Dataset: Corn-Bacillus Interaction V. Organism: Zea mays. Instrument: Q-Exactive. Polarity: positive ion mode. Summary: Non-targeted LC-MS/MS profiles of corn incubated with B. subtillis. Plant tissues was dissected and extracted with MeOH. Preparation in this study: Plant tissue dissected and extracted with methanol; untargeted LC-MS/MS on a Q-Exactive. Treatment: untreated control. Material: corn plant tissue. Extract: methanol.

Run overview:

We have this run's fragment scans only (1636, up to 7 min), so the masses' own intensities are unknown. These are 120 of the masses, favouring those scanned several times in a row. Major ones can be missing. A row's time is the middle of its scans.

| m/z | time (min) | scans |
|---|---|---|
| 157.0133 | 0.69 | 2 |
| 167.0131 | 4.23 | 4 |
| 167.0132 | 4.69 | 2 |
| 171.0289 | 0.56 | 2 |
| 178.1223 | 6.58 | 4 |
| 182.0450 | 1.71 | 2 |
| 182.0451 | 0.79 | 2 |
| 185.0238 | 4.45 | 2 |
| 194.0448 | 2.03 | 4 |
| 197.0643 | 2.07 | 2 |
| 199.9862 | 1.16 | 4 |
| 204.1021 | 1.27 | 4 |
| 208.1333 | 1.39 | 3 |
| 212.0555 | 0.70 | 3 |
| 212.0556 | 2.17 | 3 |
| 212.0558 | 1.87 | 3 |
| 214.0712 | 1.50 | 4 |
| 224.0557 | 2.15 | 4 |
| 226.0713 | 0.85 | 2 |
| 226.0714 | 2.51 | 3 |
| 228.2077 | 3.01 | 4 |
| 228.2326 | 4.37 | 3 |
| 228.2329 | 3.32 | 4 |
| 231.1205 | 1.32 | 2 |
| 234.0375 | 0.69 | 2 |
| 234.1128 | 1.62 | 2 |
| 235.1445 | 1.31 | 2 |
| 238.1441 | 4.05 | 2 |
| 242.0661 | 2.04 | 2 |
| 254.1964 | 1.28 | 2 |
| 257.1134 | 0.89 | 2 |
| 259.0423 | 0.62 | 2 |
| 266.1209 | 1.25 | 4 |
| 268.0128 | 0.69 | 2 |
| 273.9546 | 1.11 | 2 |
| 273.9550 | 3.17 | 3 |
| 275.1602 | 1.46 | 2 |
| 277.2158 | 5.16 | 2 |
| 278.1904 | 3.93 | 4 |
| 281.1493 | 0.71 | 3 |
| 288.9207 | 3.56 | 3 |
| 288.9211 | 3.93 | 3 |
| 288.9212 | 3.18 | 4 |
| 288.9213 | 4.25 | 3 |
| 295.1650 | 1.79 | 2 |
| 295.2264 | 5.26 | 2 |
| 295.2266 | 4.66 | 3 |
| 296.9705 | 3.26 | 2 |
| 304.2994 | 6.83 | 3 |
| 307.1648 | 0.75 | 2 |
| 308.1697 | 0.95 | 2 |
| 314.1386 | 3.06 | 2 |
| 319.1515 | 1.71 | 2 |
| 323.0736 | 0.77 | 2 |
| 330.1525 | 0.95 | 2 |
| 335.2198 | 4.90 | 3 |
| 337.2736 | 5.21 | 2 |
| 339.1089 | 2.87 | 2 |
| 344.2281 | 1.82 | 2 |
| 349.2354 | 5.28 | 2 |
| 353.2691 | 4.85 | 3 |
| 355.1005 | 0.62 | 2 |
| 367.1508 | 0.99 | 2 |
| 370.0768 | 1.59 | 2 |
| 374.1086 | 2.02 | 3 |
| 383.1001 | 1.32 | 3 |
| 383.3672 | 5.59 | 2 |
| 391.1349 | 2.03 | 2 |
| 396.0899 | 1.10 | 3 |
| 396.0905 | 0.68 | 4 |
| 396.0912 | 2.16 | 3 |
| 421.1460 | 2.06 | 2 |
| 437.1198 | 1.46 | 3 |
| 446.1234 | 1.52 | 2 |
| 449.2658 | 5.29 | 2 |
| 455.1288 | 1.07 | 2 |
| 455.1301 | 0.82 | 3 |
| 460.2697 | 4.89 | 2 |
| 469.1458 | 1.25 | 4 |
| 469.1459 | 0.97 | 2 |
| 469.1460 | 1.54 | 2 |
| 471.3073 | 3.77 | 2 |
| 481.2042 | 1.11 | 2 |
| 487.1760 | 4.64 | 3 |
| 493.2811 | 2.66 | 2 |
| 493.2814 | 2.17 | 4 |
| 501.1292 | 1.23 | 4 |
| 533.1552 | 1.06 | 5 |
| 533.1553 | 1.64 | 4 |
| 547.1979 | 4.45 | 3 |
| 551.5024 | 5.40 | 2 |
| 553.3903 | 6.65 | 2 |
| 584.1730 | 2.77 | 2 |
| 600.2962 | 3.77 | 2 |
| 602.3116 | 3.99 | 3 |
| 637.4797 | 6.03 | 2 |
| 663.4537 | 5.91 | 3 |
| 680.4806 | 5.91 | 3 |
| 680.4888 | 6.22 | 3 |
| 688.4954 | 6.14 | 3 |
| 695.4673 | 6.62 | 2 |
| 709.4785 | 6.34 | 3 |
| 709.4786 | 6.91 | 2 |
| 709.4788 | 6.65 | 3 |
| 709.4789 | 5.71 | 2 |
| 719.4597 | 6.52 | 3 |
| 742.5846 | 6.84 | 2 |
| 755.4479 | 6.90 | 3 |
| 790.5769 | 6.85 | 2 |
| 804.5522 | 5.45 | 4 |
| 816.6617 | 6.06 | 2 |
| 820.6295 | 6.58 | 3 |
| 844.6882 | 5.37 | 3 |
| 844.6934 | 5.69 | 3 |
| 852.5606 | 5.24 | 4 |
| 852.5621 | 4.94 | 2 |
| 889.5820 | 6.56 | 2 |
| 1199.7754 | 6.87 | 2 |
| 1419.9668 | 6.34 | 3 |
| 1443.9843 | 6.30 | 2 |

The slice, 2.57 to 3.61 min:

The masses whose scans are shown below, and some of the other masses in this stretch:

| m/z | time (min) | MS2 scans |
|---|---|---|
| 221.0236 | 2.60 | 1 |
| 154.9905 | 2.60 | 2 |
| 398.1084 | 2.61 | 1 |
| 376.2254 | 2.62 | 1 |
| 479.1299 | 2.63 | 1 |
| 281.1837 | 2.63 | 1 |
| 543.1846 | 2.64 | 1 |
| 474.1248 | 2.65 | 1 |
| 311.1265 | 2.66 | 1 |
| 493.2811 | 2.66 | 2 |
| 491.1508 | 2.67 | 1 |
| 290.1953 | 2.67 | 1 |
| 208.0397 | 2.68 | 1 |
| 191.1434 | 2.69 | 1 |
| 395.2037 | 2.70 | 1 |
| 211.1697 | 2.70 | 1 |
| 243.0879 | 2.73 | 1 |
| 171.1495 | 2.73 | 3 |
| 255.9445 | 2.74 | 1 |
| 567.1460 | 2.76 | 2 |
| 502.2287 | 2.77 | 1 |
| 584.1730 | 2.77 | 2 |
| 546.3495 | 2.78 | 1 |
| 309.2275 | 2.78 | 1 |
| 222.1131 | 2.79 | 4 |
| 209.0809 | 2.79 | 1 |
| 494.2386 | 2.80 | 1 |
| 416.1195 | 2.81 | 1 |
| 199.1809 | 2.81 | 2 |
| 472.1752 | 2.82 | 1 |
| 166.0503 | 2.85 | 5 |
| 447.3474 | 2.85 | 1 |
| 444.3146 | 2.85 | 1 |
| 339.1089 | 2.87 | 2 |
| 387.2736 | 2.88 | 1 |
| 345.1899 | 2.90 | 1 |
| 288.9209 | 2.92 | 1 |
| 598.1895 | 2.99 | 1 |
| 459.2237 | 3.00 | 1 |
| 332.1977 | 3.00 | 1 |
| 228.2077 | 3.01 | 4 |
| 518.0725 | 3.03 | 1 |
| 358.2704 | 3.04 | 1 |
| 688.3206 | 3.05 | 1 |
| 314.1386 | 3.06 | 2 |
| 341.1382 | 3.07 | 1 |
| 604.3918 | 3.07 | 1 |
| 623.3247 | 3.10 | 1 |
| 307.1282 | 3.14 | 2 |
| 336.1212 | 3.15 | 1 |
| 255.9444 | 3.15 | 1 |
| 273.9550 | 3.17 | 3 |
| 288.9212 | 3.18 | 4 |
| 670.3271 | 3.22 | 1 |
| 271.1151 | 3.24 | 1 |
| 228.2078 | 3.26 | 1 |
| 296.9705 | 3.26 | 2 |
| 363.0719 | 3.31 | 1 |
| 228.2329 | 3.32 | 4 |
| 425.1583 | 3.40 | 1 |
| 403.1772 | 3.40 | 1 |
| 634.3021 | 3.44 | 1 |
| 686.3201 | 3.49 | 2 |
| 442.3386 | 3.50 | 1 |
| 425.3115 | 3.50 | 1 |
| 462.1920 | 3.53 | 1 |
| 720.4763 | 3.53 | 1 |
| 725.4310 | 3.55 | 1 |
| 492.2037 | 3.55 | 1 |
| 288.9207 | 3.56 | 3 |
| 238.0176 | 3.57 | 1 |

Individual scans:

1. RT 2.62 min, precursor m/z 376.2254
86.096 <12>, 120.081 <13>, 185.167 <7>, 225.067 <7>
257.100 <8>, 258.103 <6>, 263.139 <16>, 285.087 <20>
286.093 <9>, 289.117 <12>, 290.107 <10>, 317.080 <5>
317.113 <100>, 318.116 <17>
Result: Ion formula probably C17H34N3O4S+. This scan alone may not settle the call. Some main peaks are unassigned, so the spectrum may be mixed.

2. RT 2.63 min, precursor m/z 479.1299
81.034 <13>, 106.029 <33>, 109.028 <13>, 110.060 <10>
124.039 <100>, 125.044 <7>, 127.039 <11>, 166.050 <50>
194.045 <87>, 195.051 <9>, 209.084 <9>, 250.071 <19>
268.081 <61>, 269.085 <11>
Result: Low-mass fragments fit 81.034 C5H5O+. Tentative formulas, best first: C21H23N2O11+ 0.29. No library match.

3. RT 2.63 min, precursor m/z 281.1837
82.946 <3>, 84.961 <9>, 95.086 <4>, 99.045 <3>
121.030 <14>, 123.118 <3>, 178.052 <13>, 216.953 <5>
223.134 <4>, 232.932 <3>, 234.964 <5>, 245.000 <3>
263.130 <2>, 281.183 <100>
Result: Composition C13H26N2NaO3+; not identified further. This ion alone may not settle the call.

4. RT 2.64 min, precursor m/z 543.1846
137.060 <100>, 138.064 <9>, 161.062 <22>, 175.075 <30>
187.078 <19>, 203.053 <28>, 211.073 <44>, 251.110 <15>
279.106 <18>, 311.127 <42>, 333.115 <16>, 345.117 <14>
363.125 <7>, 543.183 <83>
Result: Tentatively COc1cc(C2Oc3c(OC)cc(C=CCOC4OC(CO)C(O)C(O)C4O)cc3C2CO)ccc1O or a related isomer (C26H32O11, [M+Na]+). (p = 0.52).
Annotated peaks: 137.060 = C8H9O2+; 175.075 = C11H11O2+; 203.053 = C6H12NaO6+; 211.073 = C12H12NaO2+; 333.115 = C12H22NaO9+; 363.125 = C13H24NaO10+; 543.183 = C26H32NaO11+ precursor
Structure candidates for C26H32O11 [M+Na]+, most likely first: COc1cc(C2Oc3c(OC)cc(C=CCOC4OC(CO)C(O)C(O)C4O)cc3C2CO)ccc1O, p=35%; Dehydrodiconiferyl alcohol 4-O-beta-D-glucopyranoside, COc1cc(C2Oc3c(OC)cc(C=CCO)cc3C2CO)ccc1OC1OC(CO)C(O)C(O)C1O, p=8%; something else, p=57%

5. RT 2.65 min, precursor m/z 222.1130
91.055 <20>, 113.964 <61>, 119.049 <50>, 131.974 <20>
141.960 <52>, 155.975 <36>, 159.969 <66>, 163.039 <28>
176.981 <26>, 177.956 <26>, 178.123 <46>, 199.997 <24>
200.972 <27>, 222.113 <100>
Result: Composition C12H16NO3+; not identified further. This scan alone may not settle the call. Some main peaks are unassigned, so the spectrum may be mixed.

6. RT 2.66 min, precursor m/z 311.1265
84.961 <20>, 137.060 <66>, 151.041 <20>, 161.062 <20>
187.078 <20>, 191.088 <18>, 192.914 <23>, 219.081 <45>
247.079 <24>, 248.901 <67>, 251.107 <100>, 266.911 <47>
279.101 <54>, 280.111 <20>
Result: Ion formula probably C19H19O4+. This scan alone may not settle the call. (p = 0.78).
Annotated peaks: 137.060 = C8H9O2+; 219.081 = C16H11O+ (C3H8O3 lost); 251.107 = C17H15O2+ (C2H4O2 lost); 279.101 = C18H15O3+ (CH4O lost); 280.111 = C18H16O3+•

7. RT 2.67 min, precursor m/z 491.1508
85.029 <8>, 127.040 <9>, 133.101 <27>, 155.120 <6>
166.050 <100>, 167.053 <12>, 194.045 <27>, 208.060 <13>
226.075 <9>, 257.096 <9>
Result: Ion C19H27N2O13+, likely [M+NH4]+ of C19H23NO13; structure open. (p = 0.89).
Annotated peaks: 85.029 = C4H5O2+; 133.101 = C10H13+; 166.050 = C8H8NO3+; 194.045 = C9H8NO4+; 208.060 = C10H10NO4+
Structure candidates for C19H23NO13 [M+NH4]+, most likely first: COc1ccc2c(c1)OC(OC1OC(COC(=O)CC(=O)O)C(O)C(O)C1O)C(=O)N2OC (in silico), p=15%; something else, p=85%

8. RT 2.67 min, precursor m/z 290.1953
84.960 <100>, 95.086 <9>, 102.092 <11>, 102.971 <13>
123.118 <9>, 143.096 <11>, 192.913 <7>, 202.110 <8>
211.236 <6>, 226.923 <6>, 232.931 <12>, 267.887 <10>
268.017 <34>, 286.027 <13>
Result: Ion formula probably C14H28NO5+. This scan alone may not settle the call. Some main peaks are unassigned, so the spectrum may be mixed.

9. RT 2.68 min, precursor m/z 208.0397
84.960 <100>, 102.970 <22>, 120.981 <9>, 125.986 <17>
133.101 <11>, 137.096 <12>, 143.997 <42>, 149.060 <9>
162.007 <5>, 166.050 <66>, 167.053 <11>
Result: Probably not a sample metabolite as such: calcium adduct ion, CaC7H10N3O2+. This scan alone may not settle the call. (p = 0.78)

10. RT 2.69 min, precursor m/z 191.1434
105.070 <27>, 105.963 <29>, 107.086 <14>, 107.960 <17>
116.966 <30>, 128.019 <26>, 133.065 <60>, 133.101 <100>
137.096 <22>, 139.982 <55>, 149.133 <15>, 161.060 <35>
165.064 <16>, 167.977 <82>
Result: Composition C13H19O+; not identified further. Some main peaks are unassigned, so the spectrum may be mixed.

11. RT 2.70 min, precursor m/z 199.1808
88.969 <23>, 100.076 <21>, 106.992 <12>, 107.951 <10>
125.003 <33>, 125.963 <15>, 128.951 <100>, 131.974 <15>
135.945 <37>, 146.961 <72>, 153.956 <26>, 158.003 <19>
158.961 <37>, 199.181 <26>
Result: Ion formula probably C11H23N2O+. The call may need more than this one scan. Some main peaks are unassigned, so the spectrum may be mixed.

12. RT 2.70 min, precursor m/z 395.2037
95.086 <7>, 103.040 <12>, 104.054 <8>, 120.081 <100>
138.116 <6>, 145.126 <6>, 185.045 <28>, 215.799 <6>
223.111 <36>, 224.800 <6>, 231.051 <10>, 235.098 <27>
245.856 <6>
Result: Low-mass fragments fit 120.081 C8H10N+, 103.040 C4H7O3+, 95.086 C7H11+. Possible markers: 120.081 (phenylalanine immonium). No confident formula. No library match.

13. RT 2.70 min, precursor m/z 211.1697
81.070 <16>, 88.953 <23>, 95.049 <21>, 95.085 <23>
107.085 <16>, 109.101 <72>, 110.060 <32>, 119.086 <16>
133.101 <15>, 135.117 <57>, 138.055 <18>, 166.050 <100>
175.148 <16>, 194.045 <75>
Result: Ion C13H23O2+, likely [M+H]+ of C13H22O2; structure open. Some main peaks are unassigned, so the spectrum may be mixed.

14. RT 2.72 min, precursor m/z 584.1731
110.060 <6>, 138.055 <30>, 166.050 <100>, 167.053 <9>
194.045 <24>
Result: Ion formula probably C24H30N3O14+. (p = 0.50).
Annotated peaks: 110.060 = C6H8NO+; 138.055 = C7H8NO2+; 166.050 = C8H8NO3+; 194.045 = C9H8NO4+

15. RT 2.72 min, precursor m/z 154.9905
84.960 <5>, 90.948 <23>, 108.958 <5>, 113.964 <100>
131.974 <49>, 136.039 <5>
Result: Likely inorganic or metal-containing ion. (p = 0.80)

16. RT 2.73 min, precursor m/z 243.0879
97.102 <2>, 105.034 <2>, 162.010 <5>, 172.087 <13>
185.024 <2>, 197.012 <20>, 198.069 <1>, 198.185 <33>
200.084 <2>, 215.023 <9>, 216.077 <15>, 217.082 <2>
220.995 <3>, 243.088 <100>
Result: Likely lumichrome, Cc1cc2nc3[nH]c(=O)[nH]c(=O)c3nc2cc1C (C12H10N4O2, [M+H]+).

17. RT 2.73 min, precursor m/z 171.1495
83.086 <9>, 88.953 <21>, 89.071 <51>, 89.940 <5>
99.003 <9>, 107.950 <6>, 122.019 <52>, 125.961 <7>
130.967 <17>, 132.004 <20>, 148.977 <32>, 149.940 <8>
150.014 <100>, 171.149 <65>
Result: Ion formula probably C9H19N2O+. The call may need more than this one scan. Some main peaks are unassigned, so the spectrum may be mixed.

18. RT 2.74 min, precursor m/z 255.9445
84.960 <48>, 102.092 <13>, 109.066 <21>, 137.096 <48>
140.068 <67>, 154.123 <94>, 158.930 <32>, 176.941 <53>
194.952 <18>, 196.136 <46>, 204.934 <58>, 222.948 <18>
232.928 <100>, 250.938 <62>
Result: Likely inorganic or metal-containing ion. This scan alone may not settle the call. (p = 0.78)

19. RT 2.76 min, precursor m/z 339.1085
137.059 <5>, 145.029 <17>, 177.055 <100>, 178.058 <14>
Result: Tentatively HY-N2723, COc1cc(C=CC(=O)OCC2OC(O)C(O)C(O)C2O)ccc1O or a related isomer (C16H20O9, [M+H-H2O]+). (p = 0.50). Likely class: Cinnamic acids and derivatives.
Annotated peaks: 137.059 = C8H9O2+; 145.029 = C9H5O2+; 177.055 = C10H9O3+
Structure candidates for C16H20O9 [M+H-H2O]+, most likely first: HY-N2723, COc1cc(C=CC(=O)OCC2OC(O)C(O)C(O)C2O)ccc1O, p=19%; Feruloyl Hexoside, COc1cc(C=CC(=O)OC2OC(CO)C(O)C(O)C2O)ccc1O, p=14%; something else, p=67%

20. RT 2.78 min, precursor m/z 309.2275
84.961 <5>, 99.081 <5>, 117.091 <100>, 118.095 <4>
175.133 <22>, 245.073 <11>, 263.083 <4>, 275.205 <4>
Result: Ion C15H33O6+, likely [M+H]+ of C15H32O6; structure open. This scan alone may not settle the call. (p = 0.88).
Annotated peaks: 99.081 = C6H11O+; 117.091 = C6H13O2+; 175.133 = C9H19O3+
Structure candidates for C15H32O6 [M+H]+, most likely first: PPG (5), CC(O)COC(C)COC(C)COC(C)COC(C)CO, p=20%; OCCCOCCCOCCCOCCCOCCCO, p=7%; CC(O)COCC(C)OC(C)COCC(C)OC(C)CO, p=3%; something else, p=70%

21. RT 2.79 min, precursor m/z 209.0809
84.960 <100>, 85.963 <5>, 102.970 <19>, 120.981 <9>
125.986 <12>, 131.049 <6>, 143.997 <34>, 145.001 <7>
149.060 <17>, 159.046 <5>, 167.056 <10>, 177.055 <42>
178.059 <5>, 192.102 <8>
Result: Composition C11H13O4+; not identified further. This scan alone may not settle the call. Some main peaks are unassigned, so the spectrum may be mixed.

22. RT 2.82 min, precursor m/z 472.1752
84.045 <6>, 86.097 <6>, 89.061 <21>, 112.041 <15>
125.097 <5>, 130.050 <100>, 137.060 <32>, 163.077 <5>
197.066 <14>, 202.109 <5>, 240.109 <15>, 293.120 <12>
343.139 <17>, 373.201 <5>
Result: Ion formula probably C20H30N3O8S+. (p = 0.66).
Annotated peaks: 84.045 = C4H6NO+; 86.097 = C5H12N+; 89.061 = C4H9O2+; 125.097 = C8H13O+; 130.050 = C5H8NO3+; 137.060 = C8H9O2+; 197.066 = C6H13O7+; 240.109 = C8H18NO7+; 293.120 = C16H21O3S+; 343.139 = C16H23O8+

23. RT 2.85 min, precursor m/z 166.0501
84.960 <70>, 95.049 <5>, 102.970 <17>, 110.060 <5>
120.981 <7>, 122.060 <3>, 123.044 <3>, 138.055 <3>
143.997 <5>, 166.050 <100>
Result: Probably not a sample metabolite as such: calcium adduct ion, CaC2H12N3O3+. (p = 0.59)

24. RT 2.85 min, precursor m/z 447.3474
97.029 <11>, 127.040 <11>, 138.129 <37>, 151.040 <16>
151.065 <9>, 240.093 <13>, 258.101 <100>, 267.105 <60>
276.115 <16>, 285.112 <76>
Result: Ion formula probably C28H47O4+. This scan alone may not settle the call. Some main peaks are unassigned, so the spectrum may be mixed.

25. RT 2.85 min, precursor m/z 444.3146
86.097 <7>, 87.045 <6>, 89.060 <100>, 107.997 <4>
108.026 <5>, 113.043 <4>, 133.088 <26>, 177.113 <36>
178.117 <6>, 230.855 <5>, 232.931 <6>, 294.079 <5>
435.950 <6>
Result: Low-mass fragments fit 89.060 C4H9O2+, 87.045 C4H7O2+, 86.097 C5H12N+. Possible markers: 89.060 (polyethylene glycol unit). No confident formula. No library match.

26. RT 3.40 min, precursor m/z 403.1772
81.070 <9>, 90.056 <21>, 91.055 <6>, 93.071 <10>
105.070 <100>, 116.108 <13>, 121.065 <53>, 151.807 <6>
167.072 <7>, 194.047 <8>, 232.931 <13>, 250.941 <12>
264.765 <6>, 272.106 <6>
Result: Ion C22H27O7+, likely [M+H]+ of C22H26O7; structure open. (p = 0.75).
Annotated peaks: 81.070 = C6H9+; 91.055 = C7H7+; 93.071 = C7H9+; 105.070 = C8H9+; 121.065 = C8H9O+
Structure candidates for C22H26O7 [M+H]+, most likely first: Cc1ccc(C2OC3COC(c4ccc(CO)cc4)OC3C(C(O)CO)O2)cc1 (in silico), p=15%; something else, p=85%

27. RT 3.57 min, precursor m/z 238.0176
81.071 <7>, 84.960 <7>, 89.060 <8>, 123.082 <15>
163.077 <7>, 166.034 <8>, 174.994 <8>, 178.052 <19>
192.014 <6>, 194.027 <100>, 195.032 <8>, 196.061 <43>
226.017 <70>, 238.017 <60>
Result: Losses from the precursor: CO2 to 194.027. No confident formula. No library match.

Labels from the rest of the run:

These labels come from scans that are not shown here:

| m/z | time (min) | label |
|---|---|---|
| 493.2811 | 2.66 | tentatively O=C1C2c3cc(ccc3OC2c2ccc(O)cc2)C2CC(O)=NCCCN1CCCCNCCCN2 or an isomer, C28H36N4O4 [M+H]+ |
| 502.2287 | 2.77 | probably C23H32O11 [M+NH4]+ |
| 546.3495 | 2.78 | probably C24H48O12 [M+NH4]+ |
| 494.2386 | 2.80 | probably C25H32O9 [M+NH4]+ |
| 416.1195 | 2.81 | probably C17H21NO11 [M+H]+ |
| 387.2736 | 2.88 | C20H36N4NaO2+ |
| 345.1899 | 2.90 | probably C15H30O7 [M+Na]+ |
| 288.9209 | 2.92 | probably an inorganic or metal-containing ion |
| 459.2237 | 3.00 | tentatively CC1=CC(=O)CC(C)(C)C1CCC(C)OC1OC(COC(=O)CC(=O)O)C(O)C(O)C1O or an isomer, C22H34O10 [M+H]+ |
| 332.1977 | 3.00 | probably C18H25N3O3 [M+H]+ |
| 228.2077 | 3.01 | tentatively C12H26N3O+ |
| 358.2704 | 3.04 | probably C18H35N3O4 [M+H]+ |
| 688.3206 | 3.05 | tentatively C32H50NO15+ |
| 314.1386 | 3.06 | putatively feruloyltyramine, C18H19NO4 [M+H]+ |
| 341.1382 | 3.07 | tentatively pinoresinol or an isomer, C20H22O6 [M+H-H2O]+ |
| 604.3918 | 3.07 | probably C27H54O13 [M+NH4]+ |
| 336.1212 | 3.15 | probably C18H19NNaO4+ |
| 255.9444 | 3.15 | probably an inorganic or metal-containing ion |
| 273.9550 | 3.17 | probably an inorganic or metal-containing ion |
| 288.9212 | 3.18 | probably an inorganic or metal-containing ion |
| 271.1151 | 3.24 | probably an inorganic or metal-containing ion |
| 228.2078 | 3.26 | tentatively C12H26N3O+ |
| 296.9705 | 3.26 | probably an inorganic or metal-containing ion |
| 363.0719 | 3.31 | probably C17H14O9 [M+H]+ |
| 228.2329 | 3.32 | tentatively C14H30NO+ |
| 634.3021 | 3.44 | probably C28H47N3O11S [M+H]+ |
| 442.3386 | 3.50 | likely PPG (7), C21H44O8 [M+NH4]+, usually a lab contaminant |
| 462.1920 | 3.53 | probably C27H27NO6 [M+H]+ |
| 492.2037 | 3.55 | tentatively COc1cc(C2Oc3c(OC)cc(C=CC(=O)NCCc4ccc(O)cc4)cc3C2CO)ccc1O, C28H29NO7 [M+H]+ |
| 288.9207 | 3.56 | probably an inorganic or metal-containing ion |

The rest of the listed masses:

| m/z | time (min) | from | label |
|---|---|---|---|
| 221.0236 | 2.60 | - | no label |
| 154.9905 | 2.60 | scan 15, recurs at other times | probably an inorganic or metal-containing ion (perhaps background, or a peak's tail) |
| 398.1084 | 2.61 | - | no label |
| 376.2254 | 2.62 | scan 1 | tentatively C17H34N3O4S+ (the spectrum may be mixed) |
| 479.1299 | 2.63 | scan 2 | no label |
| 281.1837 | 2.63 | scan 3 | probably C13H26N2NaO3+ |
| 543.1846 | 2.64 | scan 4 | tentatively COc1cc(C2Oc3c(OC)cc(C=CCOC4OC(CO)C(O)C(O)C4O)cc3C2CO)ccc1O or an isomer, C26H32O11 [M+Na]+ |
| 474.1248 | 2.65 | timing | probably [M+H]+ of the molecule that gives 491.1508 (C19H23NO13) |
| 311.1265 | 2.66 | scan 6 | tentatively C19H19O4+ |
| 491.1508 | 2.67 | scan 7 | probably C19H23NO13 [M+NH4]+ |
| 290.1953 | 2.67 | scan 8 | tentatively C14H28NO5+ (the spectrum may be mixed) |
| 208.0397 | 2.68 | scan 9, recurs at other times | probably a calcium adduct ion (perhaps background, or a peak's tail) |
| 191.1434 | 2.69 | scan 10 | probably C13H19O+ (the spectrum may be mixed) |
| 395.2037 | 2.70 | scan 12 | no label |
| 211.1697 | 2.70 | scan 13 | probably C13H22O2 [M+H]+ (the spectrum may be mixed) |
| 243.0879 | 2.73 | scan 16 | likely lumichrome, C12H10N4O2 [M+H]+ |
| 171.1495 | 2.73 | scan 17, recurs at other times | tentatively C9H19N2O+ (the spectrum may be mixed) (perhaps background, or a peak's tail) |
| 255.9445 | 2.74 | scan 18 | probably an inorganic or metal-containing ion |
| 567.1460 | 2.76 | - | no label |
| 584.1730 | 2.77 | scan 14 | tentatively C24H30N3O14+ |
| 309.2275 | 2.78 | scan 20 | probably C15H32O6 [M+H]+ |
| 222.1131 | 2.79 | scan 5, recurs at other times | probably C12H16NO3+ (the spectrum may be mixed) (perhaps background, or a peak's tail) |
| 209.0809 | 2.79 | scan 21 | probably C11H13O4+ (the spectrum may be mixed) |
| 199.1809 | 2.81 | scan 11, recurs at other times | tentatively C11H23N2O+ (the spectrum may be mixed) (perhaps background, or a peak's tail) |
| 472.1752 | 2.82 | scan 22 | tentatively C20H30N3O8S+ |
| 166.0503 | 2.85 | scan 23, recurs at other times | probably a calcium adduct ion (perhaps background, or a peak's tail) |
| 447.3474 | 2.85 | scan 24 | tentatively C28H47O4+ (the spectrum may be mixed) |
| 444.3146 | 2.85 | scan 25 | no label |
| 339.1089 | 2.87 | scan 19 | tentatively HY-N2723 or an isomer, C16H20O9 [M+H-H2O]+ |
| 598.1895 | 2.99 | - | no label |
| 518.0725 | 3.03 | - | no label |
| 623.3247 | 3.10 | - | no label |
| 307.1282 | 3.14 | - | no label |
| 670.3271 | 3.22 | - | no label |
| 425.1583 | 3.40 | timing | probably [M+Na]+ of the molecule that gives 403.1772 (C22H26O7) |
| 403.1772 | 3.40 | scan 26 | probably C22H26O7 [M+H]+ |
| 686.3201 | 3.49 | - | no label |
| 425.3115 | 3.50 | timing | probably [M+H]+ of the molecule that gives 442.3386 (likely PPG (7)), usually a lab contaminant |
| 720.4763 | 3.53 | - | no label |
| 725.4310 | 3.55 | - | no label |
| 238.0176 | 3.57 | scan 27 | no label |

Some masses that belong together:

- At 2.67 min, 2 masses probably come from one molecule, C19H23NO13: 491.1508 [M+NH4]+ and 474.1248 [M+H]+.
- At 3.40 min, 2 masses probably come from one molecule, C22H26O7: 403.1772 [M+H]+ and 425.1583 [M+Na]+.
- At 3.50 min, 2 masses probably come from one molecule, likely PPG (7) (C21H44O8), usually a lab contaminant: 442.3386 [M+NH4]+ and 425.3115 [M+H]+.